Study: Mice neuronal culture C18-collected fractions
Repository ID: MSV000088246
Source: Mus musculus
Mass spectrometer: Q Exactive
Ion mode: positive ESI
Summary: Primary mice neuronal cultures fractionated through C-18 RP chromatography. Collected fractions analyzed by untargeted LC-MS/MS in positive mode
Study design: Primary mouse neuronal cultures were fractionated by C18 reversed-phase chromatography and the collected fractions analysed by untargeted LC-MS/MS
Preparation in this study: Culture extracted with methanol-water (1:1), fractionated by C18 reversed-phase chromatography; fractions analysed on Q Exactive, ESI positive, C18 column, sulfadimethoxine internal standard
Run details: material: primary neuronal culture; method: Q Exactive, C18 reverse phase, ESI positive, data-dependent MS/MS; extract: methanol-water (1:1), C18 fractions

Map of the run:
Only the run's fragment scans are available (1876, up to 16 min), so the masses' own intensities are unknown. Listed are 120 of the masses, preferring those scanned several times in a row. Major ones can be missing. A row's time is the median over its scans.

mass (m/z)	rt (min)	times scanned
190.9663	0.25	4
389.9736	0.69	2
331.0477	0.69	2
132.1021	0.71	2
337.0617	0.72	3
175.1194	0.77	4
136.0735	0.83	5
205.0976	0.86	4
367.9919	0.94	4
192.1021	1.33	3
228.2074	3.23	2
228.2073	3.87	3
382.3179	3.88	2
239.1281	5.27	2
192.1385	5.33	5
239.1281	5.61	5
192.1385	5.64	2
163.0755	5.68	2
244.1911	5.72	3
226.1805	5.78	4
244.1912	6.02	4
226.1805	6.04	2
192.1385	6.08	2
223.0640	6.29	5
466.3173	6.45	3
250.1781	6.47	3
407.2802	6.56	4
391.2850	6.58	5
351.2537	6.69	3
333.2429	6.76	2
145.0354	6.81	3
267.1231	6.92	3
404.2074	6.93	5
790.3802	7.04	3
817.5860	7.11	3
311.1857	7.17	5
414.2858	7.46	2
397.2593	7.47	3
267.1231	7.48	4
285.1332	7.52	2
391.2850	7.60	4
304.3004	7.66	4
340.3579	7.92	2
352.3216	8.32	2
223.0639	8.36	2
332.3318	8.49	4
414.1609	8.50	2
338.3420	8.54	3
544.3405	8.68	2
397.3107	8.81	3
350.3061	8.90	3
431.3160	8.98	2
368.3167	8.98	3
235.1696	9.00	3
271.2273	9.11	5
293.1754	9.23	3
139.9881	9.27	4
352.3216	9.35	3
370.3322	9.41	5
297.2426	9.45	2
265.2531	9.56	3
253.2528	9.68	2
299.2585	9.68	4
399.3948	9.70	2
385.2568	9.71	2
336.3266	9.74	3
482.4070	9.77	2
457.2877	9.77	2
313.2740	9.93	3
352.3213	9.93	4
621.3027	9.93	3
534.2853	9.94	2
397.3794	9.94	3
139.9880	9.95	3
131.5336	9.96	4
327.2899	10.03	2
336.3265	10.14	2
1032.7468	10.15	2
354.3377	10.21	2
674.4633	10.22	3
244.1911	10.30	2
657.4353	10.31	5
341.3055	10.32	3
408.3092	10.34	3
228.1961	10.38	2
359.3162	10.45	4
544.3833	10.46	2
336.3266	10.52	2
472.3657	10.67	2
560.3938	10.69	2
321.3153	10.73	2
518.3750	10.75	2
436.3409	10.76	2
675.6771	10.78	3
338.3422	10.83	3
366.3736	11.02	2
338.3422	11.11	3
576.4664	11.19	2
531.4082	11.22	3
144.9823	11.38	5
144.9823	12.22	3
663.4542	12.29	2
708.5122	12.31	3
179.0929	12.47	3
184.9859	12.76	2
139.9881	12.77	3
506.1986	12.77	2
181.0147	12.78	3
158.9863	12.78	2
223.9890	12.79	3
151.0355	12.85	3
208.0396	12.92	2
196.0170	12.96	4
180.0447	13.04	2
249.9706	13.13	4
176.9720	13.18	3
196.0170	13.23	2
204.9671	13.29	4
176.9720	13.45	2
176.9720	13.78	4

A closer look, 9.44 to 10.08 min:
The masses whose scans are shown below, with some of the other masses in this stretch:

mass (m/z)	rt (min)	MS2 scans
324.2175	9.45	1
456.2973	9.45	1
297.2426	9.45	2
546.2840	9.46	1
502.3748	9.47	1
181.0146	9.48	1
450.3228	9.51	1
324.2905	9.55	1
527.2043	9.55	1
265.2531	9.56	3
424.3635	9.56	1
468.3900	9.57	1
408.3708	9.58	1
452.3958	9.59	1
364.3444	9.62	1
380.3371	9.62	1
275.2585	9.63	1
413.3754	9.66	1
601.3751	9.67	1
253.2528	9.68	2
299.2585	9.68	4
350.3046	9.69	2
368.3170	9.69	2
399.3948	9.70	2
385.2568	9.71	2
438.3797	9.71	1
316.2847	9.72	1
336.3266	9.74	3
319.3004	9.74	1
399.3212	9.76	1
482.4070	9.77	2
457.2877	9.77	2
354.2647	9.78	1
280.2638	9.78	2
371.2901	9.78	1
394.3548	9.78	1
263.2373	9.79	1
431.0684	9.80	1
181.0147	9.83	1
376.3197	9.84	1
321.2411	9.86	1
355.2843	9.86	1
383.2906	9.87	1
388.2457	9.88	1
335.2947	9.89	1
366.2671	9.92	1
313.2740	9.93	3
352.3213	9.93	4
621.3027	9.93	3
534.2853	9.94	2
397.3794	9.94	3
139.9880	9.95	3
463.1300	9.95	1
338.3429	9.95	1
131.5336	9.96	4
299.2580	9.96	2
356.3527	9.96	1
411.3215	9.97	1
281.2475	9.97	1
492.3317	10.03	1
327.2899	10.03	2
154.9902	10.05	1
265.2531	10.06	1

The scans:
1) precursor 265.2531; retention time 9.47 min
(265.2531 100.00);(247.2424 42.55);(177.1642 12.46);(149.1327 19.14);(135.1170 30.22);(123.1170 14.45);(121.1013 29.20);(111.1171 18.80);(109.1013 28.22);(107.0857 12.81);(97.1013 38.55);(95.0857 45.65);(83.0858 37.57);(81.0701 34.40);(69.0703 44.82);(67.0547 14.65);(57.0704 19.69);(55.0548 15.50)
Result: The ion is C18H33O+. Likely class: Fatty Acyls.
Assigned peaks:
- 55.0548 C4H7+
- 57.0704 C4H9+
- 67.0547 C5H7+
- 69.0703 C5H9+
- 81.0701 C6H9+
- 83.0858 C6H11+
- 95.0857 C7H11+
- 97.1013 C7H13+
- 107.0857 C8H11+
- 109.1013 C8H13+
- 111.1171 C8H15+
- 121.1013 C9H13+
- 123.1170 C9H15+
- 135.1170 C10H15+
- 149.1327 C11H17+
- 177.1642 C13H21+ loss of C5H12O
- 247.2424 C18H31+ loss of H2O
- 265.2531 C18H33O+ (precursor)

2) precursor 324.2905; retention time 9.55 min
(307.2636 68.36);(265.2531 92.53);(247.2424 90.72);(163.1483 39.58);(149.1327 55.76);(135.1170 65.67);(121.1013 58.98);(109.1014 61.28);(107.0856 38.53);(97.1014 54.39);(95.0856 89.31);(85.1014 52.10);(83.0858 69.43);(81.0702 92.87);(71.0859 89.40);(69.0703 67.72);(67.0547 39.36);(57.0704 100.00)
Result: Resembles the [M+H]+ spectrum of FA 18:1 amide (m/z 282.2791); the precursor differs by +C2H2O. Likely C20H37NO2, observed as [M+H]+. Reads as an acetyl group added. The formula is firmer than the structure.
Assigned peaks:
- 57.0704 C4H9+
- 67.0547 C5H7+
- 69.0703 C5H9+
- 71.0859 C5H11+
- 81.0702 C6H9+
- 83.0858 C6H11+
- 85.1014 C6H13+
- 95.0856 C7H11+
- 97.1014 C7H13+
- 107.0856 C8H11+
- 109.1014 C8H13+
- 121.1013 C9H13+
- 135.1170 C10H15+
- 149.1327 C11H17+
- 163.1483 C12H19+
- 247.2424 C18H31+ loss of C2H7NO2
- 265.2531 C18H33O+ loss of C2H5NO
- 307.2636 C20H35O2+ loss of NH3

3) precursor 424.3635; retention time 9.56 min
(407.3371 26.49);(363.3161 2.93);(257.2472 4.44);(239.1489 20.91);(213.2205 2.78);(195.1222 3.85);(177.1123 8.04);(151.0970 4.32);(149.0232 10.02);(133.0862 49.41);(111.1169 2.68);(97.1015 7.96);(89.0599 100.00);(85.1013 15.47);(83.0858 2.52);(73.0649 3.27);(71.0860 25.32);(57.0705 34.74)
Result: [M+NH4]+ of C22H46O6; a weak lead is Laureth-5, CCCCCCCCCCCCOCCOCCOCCOCCOCCO or something close to it. Likely class: Organooxygen compounds.
Assigned peaks:
- 57.0705 C4H9+
- 71.0860 C5H11+
- 85.1013 C6H13+
- 97.1015 C7H13+
- 151.0970 C6H15O4+
- 239.1489 C10H23O6+
- 407.3371 C22H47O6+ loss of NH3

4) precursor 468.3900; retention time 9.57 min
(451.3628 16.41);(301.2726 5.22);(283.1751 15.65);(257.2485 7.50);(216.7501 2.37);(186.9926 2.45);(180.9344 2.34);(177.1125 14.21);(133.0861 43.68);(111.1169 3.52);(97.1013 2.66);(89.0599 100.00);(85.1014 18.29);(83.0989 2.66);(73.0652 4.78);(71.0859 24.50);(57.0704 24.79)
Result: [M+NH4]+ of C24H50O7; a weak lead is Hexaethylene glycol monododecyl ether, CCCCCCCCCCCCOCCOCCOCCOCCOCCOCCO or something close to it. Likely class: Organooxygen compounds.
Assigned peaks:
- 57.0704 C4H9+
- 71.0859 C5H11+
- 73.0652 C4H9O+
- 85.1014 C6H13+
- 257.2485 C16H33O2+
- 283.1751 C12H27O7+
- 451.3628 C24H51O7+ loss of NH3

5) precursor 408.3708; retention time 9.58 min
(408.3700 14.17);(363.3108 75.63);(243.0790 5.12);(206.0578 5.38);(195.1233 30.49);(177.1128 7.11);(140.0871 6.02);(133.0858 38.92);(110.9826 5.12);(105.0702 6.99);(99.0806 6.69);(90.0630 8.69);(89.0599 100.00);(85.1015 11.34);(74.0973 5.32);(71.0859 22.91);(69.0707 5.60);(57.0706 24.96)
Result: [M+NH4]+ of C22H46O5; a weak lead is 2-[2-[2-(2-tetradecoxyethoxy)ethoxy]ethoxy]ethanol, CCCCCCCCCCCCCCOCCOCCOCCOCCO or something close to it. Likely class: Organooxygen compounds.
Assigned peaks:
- 57.0706 C4H9+
- 69.0707 C5H9+
- 71.0859 C5H11+
- 85.1015 C6H13+
- 99.0806 C6H11O+
- 105.0702 C8H9+
- 195.1233 C8H19O5+
- 363.3108 C20H43O5+ loss of C2H7N
- 408.3700 C22H50NO5+ (precursor)

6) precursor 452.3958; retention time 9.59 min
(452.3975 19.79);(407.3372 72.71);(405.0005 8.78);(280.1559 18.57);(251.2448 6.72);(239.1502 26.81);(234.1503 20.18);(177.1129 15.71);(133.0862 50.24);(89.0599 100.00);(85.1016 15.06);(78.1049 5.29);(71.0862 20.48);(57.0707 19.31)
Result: [M+NH4]+ of C24H50O6; a weak lead is CCCCCCCCCCCCCCOCCOCCOCCOCCOCCO or something close to it. Likely class: Organooxygen compounds.
Assigned peaks:
- 57.0707 C4H9+
- 71.0862 C5H11+
- 85.1016 C6H13+
- 239.1502 C10H23O6+
- 407.3372 C22H47O6+ loss of C2H7N
- 452.3975 C24H54NO6+ (precursor)

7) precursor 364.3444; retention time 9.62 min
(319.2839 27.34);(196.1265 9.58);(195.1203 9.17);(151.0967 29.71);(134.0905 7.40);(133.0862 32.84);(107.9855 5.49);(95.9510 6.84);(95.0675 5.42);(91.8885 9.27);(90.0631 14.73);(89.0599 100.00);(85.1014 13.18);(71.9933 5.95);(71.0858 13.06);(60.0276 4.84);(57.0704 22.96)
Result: Likely formula C20H42O4 ([M+NH4]+, ion C20H46NO4+). Likely class: Organooxygen compounds.
Assigned peaks:
- 57.0704 C4H9+
- 71.0858 C5H11+
- 85.1014 C6H13+
- 151.0967 C6H15O4+
- 319.2839 C18H39O4+ loss of C2H7N
Possible structures for C20H42O4 [M+NH4]+ (probability):
- 2-[2-(2-tetradecoxyethoxy)ethoxy]ethanol, CCCCCCCCCCCCCCOCCOCCOCCO (0.52)
- other (0.48)

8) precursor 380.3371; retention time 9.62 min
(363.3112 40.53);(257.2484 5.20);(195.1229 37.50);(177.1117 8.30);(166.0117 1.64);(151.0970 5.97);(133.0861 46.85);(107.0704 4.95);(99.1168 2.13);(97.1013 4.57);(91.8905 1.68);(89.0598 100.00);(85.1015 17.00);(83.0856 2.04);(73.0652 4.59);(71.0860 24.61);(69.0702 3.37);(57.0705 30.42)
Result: Likely 3,6,9,12-Tetraoxatetracosan-1-ol, CCCCCCCCCCCCOCCOCCOCCOCCO or a close isomer (C20H42O5, [M+NH4]+). Likely class: Organooxygen compounds.
Assigned peaks:
- 57.0705 C4H9+
- 71.0860 C5H11+
- 73.0652 C4H9O+
- 85.1015 C6H13+
- 97.1013 C7H13+
- 107.0704 C4H11O3+
- 151.0970 C6H15O4+
- 195.1229 C8H19O5+
- 363.3112 C20H43O5+ loss of NH3

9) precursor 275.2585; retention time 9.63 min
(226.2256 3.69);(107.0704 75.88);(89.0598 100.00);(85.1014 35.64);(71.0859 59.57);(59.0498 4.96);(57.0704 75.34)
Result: Likely 2-(2-dodecoxyethoxy)ethanol, CCCCCCCCCCCCOCCOCCO or a close isomer (C16H34O3, [M+H]+). Likely class: Organooxygen compounds.
Assigned peaks:
- 57.0704 C4H9+
- 59.0498 C3H7O+
- 71.0859 C5H11+
- 85.1014 C6H13+
- 107.0704 C4H11O3+

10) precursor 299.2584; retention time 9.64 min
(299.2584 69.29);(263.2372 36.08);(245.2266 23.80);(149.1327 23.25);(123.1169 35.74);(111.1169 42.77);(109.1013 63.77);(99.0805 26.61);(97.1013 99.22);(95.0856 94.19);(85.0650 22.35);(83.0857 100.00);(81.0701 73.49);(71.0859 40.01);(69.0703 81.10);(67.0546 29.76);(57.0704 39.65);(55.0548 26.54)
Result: The ion is C18H35O3+.
Assigned peaks:
- 55.0548 C4H7+
- 57.0704 C4H9+
- 67.0546 C5H7+
- 69.0703 C5H9+
- 71.0859 C5H11+
- 81.0701 C6H9+
- 83.0857 C6H11+
- 85.0650 C5H9O+
- 95.0856 C7H11+
- 97.1013 C7H13+
- 99.0805 C6H11O+
- 109.1013 C8H13+
- 111.1169 C8H15+
- 123.1169 C9H15+
- 149.1327 C11H17+
- 245.2266 C18H29+ loss of 3 H2O
- 263.2372 C18H31O+ loss of 2 H2O
- 299.2584 C18H35O3+ (precursor)

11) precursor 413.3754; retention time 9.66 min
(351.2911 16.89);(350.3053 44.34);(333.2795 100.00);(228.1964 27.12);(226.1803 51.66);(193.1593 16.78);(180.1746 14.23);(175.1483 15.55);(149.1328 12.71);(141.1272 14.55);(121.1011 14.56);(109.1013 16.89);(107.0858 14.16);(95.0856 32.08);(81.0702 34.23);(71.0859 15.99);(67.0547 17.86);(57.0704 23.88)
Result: By mass alone: 149.1328 C11H17+, 141.1272 C9H17O+, 121.1011 C9H13+, 109.1013 C8H13+, 107.0858 C8H11+, 95.0856 C7H11+, 81.0702 C6H9+, 71.0859 C5H11+, 67.0547 C5H7+, 57.0704 C4H9+. Ranked ion formulas (unconfirmed): C24H49N2O3+, score 0.14.

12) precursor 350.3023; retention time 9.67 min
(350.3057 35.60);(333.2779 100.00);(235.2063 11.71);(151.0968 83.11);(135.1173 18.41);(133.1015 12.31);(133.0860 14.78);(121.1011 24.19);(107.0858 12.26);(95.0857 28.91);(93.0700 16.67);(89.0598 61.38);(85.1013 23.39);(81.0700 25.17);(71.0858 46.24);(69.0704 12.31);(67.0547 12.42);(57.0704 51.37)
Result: By mass alone: 151.0968 C6H15O4+, 135.1173 C10H15+, 133.1015 C10H13+, 133.0860 C6H13O3+, 121.1011 C9H13+, 107.0858 C8H11+, 95.0857 C7H11+, 93.0700 C7H9+, 89.0598 C4H9O2+, 85.1013 C6H13+, 81.0700 C6H9+, 71.0858 C5H11+, 69.0704 C5H9+, 67.0547 C5H7+, 57.0704 C4H9+. Often a marker: 89.0598 (polyethylene glycol unit); isomers are possible.

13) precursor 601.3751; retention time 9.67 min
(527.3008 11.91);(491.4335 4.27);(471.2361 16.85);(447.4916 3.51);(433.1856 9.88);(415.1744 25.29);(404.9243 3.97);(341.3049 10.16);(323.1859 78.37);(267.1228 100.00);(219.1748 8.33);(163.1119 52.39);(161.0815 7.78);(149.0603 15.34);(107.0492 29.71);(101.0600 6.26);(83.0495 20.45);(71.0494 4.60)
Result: Best ion formula, uncertain: C35H53O8+.
Assigned peaks:
- 71.0494 C4H7O+
- 83.0495 C5H7O+
- 101.0600 C5H9O2+
- 107.0492 C7H7O+
- 149.0603 C9H9O2+
- 161.0815 C7H13O4+
- 163.1119 C11H15O+
- 219.1748 C15H23O+
- 267.1228 C14H19O5+
- 323.1859 C18H27O5+
- 341.3049 C21H41O3+
- 415.1744 C23H27O7+
- 433.1856 C23H29O8+
- 527.3008 C31H43O7+ loss of C4H10O
Possible structures for C35H52O8 [M+H]+ (probability):
- CC(C)(C)c1cc(CCC(=O)OCC(CO)(CO)COC(=O)CCc2cc(C(C)(C)C)c(O)c(C(C)(C)C)c2)ccc1O (in silico) (0.16)
- other (0.84)

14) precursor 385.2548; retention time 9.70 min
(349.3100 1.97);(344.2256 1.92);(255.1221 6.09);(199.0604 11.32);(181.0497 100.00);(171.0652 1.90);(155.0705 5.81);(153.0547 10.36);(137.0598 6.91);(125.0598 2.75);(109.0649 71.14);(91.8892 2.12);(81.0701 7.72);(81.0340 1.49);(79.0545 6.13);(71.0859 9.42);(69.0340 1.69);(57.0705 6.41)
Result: By mass alone: 155.0705 C8H11O3+, 153.0547 C8H9O3+, 109.0649 C7H9O+, 81.0701 C6H9+, 79.0545 C6H7+, 71.0859 C5H11+.

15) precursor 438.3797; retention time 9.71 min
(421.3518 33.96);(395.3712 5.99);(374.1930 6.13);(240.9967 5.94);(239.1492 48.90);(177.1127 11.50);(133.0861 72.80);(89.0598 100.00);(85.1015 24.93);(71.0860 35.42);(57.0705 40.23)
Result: Likely formula C23H48O6 ([M+NH4]+, ion C23H52NO6+). Likely class: Organooxygen compounds.
Assigned peaks:
- 57.0705 C4H9+
- 71.0860 C5H11+
- 85.1015 C6H13+
- 239.1492 C10H23O6+
- 421.3518 C23H49O6+ loss of NH3

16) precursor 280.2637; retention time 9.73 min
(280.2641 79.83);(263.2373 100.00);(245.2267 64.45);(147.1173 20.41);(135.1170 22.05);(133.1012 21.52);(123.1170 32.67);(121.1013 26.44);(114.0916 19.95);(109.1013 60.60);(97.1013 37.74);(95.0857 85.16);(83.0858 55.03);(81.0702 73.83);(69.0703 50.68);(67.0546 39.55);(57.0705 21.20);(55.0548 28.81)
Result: Tentatively the lipid FA 18:2 amide (C18H33NO, [M+H]+).
Assigned peaks:
- 55.0548 C4H7+
- 57.0705 C4H9+
- 67.0546 C5H7+
- 69.0703 C5H9+
- 81.0702 C6H9+
- 83.0858 C6H11+
- 95.0857 C7H11+
- 97.1013 C7H13+
- 109.1013 C8H13+
- 114.0916 C6H12NO+
- 121.1013 C9H13+
- 123.1170 C9H15+
- 133.1012 C10H13+
- 135.1170 C10H15+
- 147.1173 C11H15+
- 245.2267 C18H29+ loss of H2O + NH3
- 263.2373 C18H31O+ loss of NH3
- 280.2641 C18H34NO+ (precursor)

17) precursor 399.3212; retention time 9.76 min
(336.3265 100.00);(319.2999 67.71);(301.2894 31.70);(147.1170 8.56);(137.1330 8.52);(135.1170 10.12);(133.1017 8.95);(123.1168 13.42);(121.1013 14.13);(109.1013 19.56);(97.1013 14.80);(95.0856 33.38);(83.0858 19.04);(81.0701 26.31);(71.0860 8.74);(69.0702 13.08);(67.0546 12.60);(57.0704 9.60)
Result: By mass alone: 147.1170 C11H15+, 137.1330 C10H17+, 135.1170 C10H15+, 133.1017 C10H13+, 123.1168 C9H15+, 121.1013 C9H13+, 109.1013 C8H13+, 97.1013 C7H13+, 95.0856 C7H11+, 83.0858 C6H11+, 81.0701 C6H9+, 71.0860 C5H11+, 69.0702 C5H9+, 67.0546 C5H7+, 57.0704 C4H9+. Ranked ion formulas (unconfirmed): C22H43N2O4+, score 0.24.

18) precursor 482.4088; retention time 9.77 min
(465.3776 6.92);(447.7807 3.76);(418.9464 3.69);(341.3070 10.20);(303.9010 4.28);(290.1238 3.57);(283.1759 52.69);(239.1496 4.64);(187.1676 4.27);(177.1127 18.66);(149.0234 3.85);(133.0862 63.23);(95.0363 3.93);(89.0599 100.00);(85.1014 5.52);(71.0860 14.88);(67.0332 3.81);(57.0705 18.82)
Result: By mass alone: 133.0862 C6H13O3+, 89.0599 C4H9O2+, 85.1014 C6H13+, 71.0860 C5H11+. Often a marker: 133.0862 (polyethylene glycol unit), 89.0599 (polyethylene glycol unit); isomers are possible.

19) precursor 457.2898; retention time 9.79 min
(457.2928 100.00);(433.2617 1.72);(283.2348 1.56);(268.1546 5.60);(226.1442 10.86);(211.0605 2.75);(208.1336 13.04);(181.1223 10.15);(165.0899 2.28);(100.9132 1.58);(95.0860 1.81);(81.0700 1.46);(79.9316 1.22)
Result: By mass alone: 95.0860 C7H11+, 81.0700 C6H9+.

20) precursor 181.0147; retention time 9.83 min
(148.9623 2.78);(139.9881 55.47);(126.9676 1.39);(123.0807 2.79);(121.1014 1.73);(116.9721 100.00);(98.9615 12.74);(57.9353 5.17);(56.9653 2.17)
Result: Reads as inorganic or metal-containing ion.

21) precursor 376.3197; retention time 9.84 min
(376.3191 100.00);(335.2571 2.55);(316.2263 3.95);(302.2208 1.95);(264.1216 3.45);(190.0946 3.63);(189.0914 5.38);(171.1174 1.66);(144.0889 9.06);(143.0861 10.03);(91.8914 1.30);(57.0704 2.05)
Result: By mass alone: 171.1174 C13H15+, 143.0861 C11H11+, 57.0704 C4H9+.

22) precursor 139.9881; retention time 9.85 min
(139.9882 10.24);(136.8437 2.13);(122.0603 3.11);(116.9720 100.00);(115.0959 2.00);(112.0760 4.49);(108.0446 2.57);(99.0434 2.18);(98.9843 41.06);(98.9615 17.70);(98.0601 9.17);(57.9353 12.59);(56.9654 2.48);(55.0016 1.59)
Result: Reads as inorganic or metal-containing ion.

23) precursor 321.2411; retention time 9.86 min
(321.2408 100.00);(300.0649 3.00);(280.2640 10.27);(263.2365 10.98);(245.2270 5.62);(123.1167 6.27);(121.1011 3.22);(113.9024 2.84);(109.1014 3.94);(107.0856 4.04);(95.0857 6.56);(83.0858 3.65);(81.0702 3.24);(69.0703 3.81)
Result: Likely formula C18H34O3 ([M+Na]+, ion C18H34NaO3+). Another ion of the same compound would help confirm this.
Assigned peaks:
- 69.0703 C5H9+
- 81.0702 C6H9+
- 83.0858 C6H11+
- 95.0857 C7H11+
- 107.0856 C8H11+
- 109.1014 C8H13+
- 121.1011 C9H13+
- 123.1167 C9H15+
- 245.2270 C18H29+
- 263.2365 C18H31O+
- 321.2408 C18H34NaO3+ (precursor)

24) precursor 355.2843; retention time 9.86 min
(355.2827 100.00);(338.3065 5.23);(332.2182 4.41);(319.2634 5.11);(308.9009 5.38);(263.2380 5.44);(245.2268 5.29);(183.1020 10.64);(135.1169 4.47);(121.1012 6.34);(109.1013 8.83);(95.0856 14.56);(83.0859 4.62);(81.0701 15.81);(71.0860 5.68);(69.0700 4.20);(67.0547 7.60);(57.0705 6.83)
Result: Tentatively the lipid MG 18:2 (C21H38O4, [M+H]+).
Assigned peaks:
- 57.0705 C4H9+
- 67.0547 C5H7+
- 69.0700 C5H9+
- 71.0860 C5H11+
- 81.0701 C6H9+
- 83.0859 C6H11+
- 95.0856 C7H11+
- 109.1013 C8H13+
- 121.1012 C9H13+
- 135.1169 C10H15+
- 183.1020 C10H15O3+
- 245.2268 C18H29+
- 263.2380 C18H31O+ loss of C3H8O3
- 319.2634 C21H35O2+ loss of 2 H2O
- 355.2827 C21H39O4+ (precursor)

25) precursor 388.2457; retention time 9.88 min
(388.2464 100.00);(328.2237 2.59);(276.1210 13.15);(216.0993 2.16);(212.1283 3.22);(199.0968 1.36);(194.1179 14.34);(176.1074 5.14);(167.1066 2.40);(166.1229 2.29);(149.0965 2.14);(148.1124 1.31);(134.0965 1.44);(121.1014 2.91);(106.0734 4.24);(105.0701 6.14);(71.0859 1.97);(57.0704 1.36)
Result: Best ion formula, uncertain: C21H35NNaO4+.
Assigned peaks:
- 57.0704 C4H9+
- 71.0859 C5H11+
- 105.0701 C8H9+
- 121.1014 C9H13+
- 134.0965 C9H12N+
- 148.1124 C10H14N+
- 149.0965 C10H13O+
- 166.1229 C10H16NO+
- 167.1066 C10H15O2+
- 176.1074 C11H14NO+
- 194.1179 C11H16NO2+
- 199.0968 C10H15O4+
- 212.1283 C11H18NO3+
- 216.0993 C11H15NNaO2+
- 276.1210 C13H19NNaO4+
- 388.2464 C21H35NNaO4+ (precursor)

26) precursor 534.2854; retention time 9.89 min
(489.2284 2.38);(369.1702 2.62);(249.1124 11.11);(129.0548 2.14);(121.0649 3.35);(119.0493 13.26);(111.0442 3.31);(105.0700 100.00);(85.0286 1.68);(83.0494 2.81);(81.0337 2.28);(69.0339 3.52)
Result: Ranked ion formulas (unconfirmed): C32H40NO6+, score 0.81. Assuming C32H40NO6+: assigned product ions: 249.1124 C14H17O4+, 119.0493 C8H7O+, 105.0700 C8H9+.

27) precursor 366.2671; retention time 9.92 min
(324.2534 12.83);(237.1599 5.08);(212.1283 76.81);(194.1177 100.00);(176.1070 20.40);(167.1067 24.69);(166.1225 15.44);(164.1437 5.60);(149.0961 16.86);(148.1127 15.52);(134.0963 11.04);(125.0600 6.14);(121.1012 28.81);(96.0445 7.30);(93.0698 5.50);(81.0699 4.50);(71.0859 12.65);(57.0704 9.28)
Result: By mass alone: 166.1225 C10H16NO+, 164.1437 C11H18N+, 149.0961 C10H13O+, 148.1127 C10H14N+, 134.0963 C9H12N+, 125.0600 C7H9O2+, 121.1012 C9H13+, 96.0445 C5H6NO+, 93.0698 C7H9+, 71.0859 C5H11+, 57.0704 C4H9+.

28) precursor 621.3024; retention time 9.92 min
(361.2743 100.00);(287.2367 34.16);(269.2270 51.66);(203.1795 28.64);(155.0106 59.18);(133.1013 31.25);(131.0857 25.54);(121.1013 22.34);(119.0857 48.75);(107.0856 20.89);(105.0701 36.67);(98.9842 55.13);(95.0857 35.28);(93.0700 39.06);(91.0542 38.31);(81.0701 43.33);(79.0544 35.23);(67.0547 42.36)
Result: Tentatively the lipid LPI 20:4 (C29H49O12P, [M+H]+).
Assigned peaks:
- 67.0547 C5H7+
- 79.0544 C6H7+
- 81.0701 C6H9+
- 91.0542 C7H7+
- 93.0700 C7H9+
- 95.0857 C7H11+
- 98.9842 H4O4P+
- 105.0701 C8H9+
- 107.0856 C8H11+
- 119.0857 C9H11+
- 121.1013 C9H13+
- 131.0857 C10H11+
- 133.1013 C10H13+
- 155.0106 C3H8O5P+
- 203.1795 C15H23+
- 269.2270 C20H29+
- 287.2367 C20H31O+
- 361.2743 C23H37O3+

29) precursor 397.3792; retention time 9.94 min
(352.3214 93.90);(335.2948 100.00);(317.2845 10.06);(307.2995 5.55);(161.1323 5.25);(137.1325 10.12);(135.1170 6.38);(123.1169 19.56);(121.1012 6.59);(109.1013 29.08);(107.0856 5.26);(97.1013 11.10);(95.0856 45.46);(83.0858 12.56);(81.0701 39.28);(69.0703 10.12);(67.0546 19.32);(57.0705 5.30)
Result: Best ion formula, uncertain: C24H49N2O2+. Another ion of the same compound would help confirm this.
Assigned peaks:
- 57.0705 C4H9+
- 67.0546 C5H7+
- 69.0703 C5H9+
- 81.0701 C6H9+
- 83.0858 C6H11+
- 95.0856 C7H11+
- 97.1013 C7H13+
- 107.0856 C8H11+
- 109.1013 C8H13+
- 121.1012 C9H13+
- 123.1169 C9H15+
- 135.1170 C10H15+
- 137.1325 C10H17+
- 161.1323 C12H17+
- 307.2995 C21H39O+ loss of C3H10N2O
- 352.3214 C22H42NO2+ loss of C2H7N

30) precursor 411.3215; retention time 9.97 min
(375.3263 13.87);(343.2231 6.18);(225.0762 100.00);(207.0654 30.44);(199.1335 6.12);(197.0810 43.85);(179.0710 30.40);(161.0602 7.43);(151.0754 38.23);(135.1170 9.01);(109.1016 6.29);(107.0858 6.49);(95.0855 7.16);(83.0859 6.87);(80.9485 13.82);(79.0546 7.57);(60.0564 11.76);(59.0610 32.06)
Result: By mass alone: 135.1170 C10H15+, 109.1016 C8H13+, 107.0858 C8H11+, 95.0855 C7H11+, 83.0859 C6H11+, 79.0546 C6H7+, 59.0610 C2H7N2+.

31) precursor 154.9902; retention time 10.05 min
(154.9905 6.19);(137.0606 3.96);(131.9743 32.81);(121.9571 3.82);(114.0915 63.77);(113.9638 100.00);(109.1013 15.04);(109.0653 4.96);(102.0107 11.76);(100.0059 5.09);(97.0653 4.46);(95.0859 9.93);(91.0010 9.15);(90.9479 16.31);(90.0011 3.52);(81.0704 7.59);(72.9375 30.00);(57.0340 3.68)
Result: Probably not a sample metabolite as such: iron adduct ion, FeC4H7N2O+.

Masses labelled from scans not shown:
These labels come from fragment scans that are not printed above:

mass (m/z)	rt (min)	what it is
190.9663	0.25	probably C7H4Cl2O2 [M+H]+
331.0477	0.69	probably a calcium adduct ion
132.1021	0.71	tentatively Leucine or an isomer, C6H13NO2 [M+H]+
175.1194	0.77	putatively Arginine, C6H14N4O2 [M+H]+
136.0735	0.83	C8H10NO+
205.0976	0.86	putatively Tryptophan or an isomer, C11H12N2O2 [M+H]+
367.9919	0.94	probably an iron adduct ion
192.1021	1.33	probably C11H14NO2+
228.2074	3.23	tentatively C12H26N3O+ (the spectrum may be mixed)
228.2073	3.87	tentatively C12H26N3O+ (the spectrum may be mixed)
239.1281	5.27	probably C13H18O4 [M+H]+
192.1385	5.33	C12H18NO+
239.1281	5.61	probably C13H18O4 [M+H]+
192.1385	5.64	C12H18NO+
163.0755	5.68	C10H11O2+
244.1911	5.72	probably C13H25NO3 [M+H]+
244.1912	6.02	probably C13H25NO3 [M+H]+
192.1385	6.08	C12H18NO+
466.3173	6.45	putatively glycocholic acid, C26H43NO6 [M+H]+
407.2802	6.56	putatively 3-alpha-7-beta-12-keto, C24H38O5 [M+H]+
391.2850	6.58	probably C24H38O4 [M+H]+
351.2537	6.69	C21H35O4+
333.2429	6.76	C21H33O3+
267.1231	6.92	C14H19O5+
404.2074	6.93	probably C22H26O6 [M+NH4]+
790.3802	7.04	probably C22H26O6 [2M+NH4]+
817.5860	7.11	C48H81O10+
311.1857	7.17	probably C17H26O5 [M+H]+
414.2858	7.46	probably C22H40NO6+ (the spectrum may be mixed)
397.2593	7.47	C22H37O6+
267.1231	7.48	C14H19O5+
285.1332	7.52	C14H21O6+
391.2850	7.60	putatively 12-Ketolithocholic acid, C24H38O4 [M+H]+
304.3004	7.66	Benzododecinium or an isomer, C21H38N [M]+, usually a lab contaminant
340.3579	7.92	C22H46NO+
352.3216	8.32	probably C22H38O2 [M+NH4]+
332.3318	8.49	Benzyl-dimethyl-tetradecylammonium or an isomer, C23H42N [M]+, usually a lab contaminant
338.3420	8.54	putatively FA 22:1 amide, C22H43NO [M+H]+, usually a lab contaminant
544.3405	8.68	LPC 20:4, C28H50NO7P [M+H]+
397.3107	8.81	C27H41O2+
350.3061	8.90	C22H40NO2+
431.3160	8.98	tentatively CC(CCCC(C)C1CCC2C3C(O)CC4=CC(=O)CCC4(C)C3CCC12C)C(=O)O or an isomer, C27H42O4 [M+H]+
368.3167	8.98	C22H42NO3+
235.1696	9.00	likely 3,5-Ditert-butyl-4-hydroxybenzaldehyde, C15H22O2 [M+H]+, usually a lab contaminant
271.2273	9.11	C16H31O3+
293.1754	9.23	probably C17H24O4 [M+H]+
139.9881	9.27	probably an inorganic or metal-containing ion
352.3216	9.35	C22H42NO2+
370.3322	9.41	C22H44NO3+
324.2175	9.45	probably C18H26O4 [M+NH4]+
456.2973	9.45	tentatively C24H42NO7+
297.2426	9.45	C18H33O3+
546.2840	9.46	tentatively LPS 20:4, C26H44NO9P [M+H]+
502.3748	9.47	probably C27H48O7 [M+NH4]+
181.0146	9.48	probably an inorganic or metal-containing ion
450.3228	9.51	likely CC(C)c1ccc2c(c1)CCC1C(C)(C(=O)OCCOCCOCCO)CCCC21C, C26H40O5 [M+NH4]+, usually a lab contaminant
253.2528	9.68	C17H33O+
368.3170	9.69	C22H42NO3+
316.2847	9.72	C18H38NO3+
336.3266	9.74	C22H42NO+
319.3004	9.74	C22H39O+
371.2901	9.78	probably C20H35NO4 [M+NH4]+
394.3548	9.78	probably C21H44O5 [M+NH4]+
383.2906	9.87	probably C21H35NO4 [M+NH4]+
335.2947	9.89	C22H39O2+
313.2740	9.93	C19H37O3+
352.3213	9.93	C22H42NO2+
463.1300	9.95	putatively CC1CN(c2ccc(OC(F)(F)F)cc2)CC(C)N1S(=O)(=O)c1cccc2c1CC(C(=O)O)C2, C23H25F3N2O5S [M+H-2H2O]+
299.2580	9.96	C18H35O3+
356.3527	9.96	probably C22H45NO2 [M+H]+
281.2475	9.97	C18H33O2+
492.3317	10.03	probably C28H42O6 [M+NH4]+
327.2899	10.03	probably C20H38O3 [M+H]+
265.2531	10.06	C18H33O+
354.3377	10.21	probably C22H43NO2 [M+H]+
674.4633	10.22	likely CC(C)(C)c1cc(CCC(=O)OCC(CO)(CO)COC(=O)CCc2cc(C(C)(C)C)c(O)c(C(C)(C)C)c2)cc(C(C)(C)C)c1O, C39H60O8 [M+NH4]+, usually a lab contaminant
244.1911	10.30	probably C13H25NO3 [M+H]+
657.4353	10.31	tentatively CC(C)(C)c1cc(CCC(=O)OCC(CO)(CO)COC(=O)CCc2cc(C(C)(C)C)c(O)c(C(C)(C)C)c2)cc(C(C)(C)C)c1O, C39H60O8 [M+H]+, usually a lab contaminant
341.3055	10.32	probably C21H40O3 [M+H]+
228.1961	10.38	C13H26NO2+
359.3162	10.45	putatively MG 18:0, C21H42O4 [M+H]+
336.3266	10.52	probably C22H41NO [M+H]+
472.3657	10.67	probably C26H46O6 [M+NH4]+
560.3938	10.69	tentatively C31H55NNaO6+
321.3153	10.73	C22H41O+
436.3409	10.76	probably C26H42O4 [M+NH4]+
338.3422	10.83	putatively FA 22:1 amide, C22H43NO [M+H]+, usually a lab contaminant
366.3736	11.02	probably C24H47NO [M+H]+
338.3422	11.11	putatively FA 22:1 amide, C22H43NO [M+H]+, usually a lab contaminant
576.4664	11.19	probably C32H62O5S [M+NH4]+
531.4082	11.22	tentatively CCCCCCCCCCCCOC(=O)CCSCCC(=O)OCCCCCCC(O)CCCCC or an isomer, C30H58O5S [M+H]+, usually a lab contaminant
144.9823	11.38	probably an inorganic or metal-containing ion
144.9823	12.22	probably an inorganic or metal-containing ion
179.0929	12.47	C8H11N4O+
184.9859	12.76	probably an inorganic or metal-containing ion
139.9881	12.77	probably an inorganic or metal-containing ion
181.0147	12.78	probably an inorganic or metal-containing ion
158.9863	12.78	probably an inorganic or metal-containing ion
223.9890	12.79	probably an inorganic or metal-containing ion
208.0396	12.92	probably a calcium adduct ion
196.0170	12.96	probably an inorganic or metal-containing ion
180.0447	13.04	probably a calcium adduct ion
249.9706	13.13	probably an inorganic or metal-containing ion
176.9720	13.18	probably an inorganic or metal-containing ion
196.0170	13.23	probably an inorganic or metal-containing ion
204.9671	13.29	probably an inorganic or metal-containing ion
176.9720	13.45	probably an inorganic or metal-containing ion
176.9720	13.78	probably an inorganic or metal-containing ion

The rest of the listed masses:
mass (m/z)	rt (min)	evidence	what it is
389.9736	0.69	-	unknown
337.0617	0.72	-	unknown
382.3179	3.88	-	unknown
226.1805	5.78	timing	probably [M+H-H2O]+ of the molecule that gives 244.1911 (C13H25NO3)
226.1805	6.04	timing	probably [M+H-H2O]+ of the molecule that gives 244.1912 (C13H25NO3)
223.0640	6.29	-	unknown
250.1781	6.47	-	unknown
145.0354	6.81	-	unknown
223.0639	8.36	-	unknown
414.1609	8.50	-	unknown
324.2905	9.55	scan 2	probably C20H37NO2 [M+H]+
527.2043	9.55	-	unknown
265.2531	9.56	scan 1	C18H33O+
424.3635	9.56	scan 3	tentatively Laureth-5 or an isomer, C22H46O6 [M+NH4]+, usually a lab contaminant
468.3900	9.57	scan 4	tentatively Hexaethylene glycol monododecyl ether or an isomer, C24H50O7 [M+NH4]+, usually a lab contaminant
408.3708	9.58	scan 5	tentatively 2-[2-[2-(2-tetradecoxyethoxy)ethoxy]ethoxy]ethanol or an isomer, C22H46O5 [M+NH4]+, usually a lab contaminant
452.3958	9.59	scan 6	tentatively CCCCCCCCCCCCCCOCCOCCOCCOCCOCCO or an isomer, C24H50O6 [M+NH4]+, usually a lab contaminant
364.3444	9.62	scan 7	probably C20H42O4 [M+NH4]+
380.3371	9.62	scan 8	likely 3,6,9,12-Tetraoxatetracosan-1-ol or an isomer, C20H42O5 [M+NH4]+, usually a lab contaminant
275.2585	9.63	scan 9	likely 2-(2-dodecoxyethoxy)ethanol or an isomer, C16H34O3 [M+H]+, usually a lab contaminant
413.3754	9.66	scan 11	unknown
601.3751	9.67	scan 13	tentatively C35H53O8+
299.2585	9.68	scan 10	C18H35O3+
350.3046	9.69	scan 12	unknown
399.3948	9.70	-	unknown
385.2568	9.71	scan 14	unknown
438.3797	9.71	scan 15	probably C23H48O6 [M+NH4]+
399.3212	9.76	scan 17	unknown
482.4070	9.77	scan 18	unknown
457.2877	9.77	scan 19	unknown
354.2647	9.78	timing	probably [M+H]+ of the molecule that gives 371.2901 (C20H35NO4)
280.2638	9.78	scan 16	tentatively FA 18:2 amide, C18H33NO [M+H]+
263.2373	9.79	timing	probably [M+H-NH3]+ of the molecule that gives 280.2638 (tentatively FA 18:2 amide)
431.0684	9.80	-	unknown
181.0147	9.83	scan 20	probably an inorganic or metal-containing ion
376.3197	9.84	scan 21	unknown
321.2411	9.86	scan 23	probably C18H34O3 [M+Na]+
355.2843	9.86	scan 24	tentatively MG 18:2, C21H38O4 [M+H]+
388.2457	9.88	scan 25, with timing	probably [M+Na]+ of the molecule that gives 383.2906 (C21H35NO4)
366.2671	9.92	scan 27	unknown
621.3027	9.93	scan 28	tentatively LPI 20:4, C29H49O12P [M+H]+
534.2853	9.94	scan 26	unknown
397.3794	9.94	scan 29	tentatively C24H49N2O2+
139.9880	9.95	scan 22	probably an inorganic or metal-containing ion
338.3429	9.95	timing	probably [M+H-H2O]+ of the molecule that gives 356.3527 (C22H45NO2)
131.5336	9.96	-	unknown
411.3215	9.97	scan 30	unknown
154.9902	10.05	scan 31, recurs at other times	probably an iron adduct ion (perhaps background, or a peak's tail)
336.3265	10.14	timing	probably [M+H-H2O]+ of the molecule that gives 354.3377 (C22H43NO2)
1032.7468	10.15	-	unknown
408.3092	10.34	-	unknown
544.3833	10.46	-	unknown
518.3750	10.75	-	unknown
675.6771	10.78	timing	probably [2M+H]+ of the molecule that gives 338.3422 (putatively FA 22:1 amide), usually a lab contaminant
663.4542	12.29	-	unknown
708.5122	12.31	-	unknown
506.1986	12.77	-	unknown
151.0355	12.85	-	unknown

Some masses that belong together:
- At 5.72 min, 2 masses probably come from one molecule, C13H25NO3: 244.1911 [M+H]+ and 226.1805 [M+H-H2O]+.
- At 6.02 min, 2 masses probably come from one molecule, C13H25NO3: 244.1912 [M+H]+ and 226.1805 [M+H-H2O]+.
- At 9.78 min, 2 masses probably come from one molecule, tentatively FA 18:2 amide (C18H33NO): 280.2638 [M+H]+ and 263.2373 [M+H-NH3]+.
- At 9.78 min, 2 masses probably come from one molecule, C20H35NO4: 371.2901 [M+NH4]+ and 354.2647 [M+H]+.
- At 9.87 min, 2 masses probably come from one molecule, C21H35NO4: 383.2906 [M+NH4]+ and 388.2457 [M+Na]+.
- At 9.96 min, 2 masses probably come from one molecule, C22H45NO2: 356.3527 [M+H]+ and 338.3429 [M+H-H2O]+.
- At 10.21 min, 2 masses probably come from one molecule, C22H43NO2: 354.3377 [M+H]+ and 336.3265 [M+H-H2O]+.
- At 10.83 min, 2 masses probably come from one molecule, putatively FA 22:1 amide (C22H43NO), usually a lab contaminant: 338.3422 [M+H]+ and 675.6771 [2M+H]+.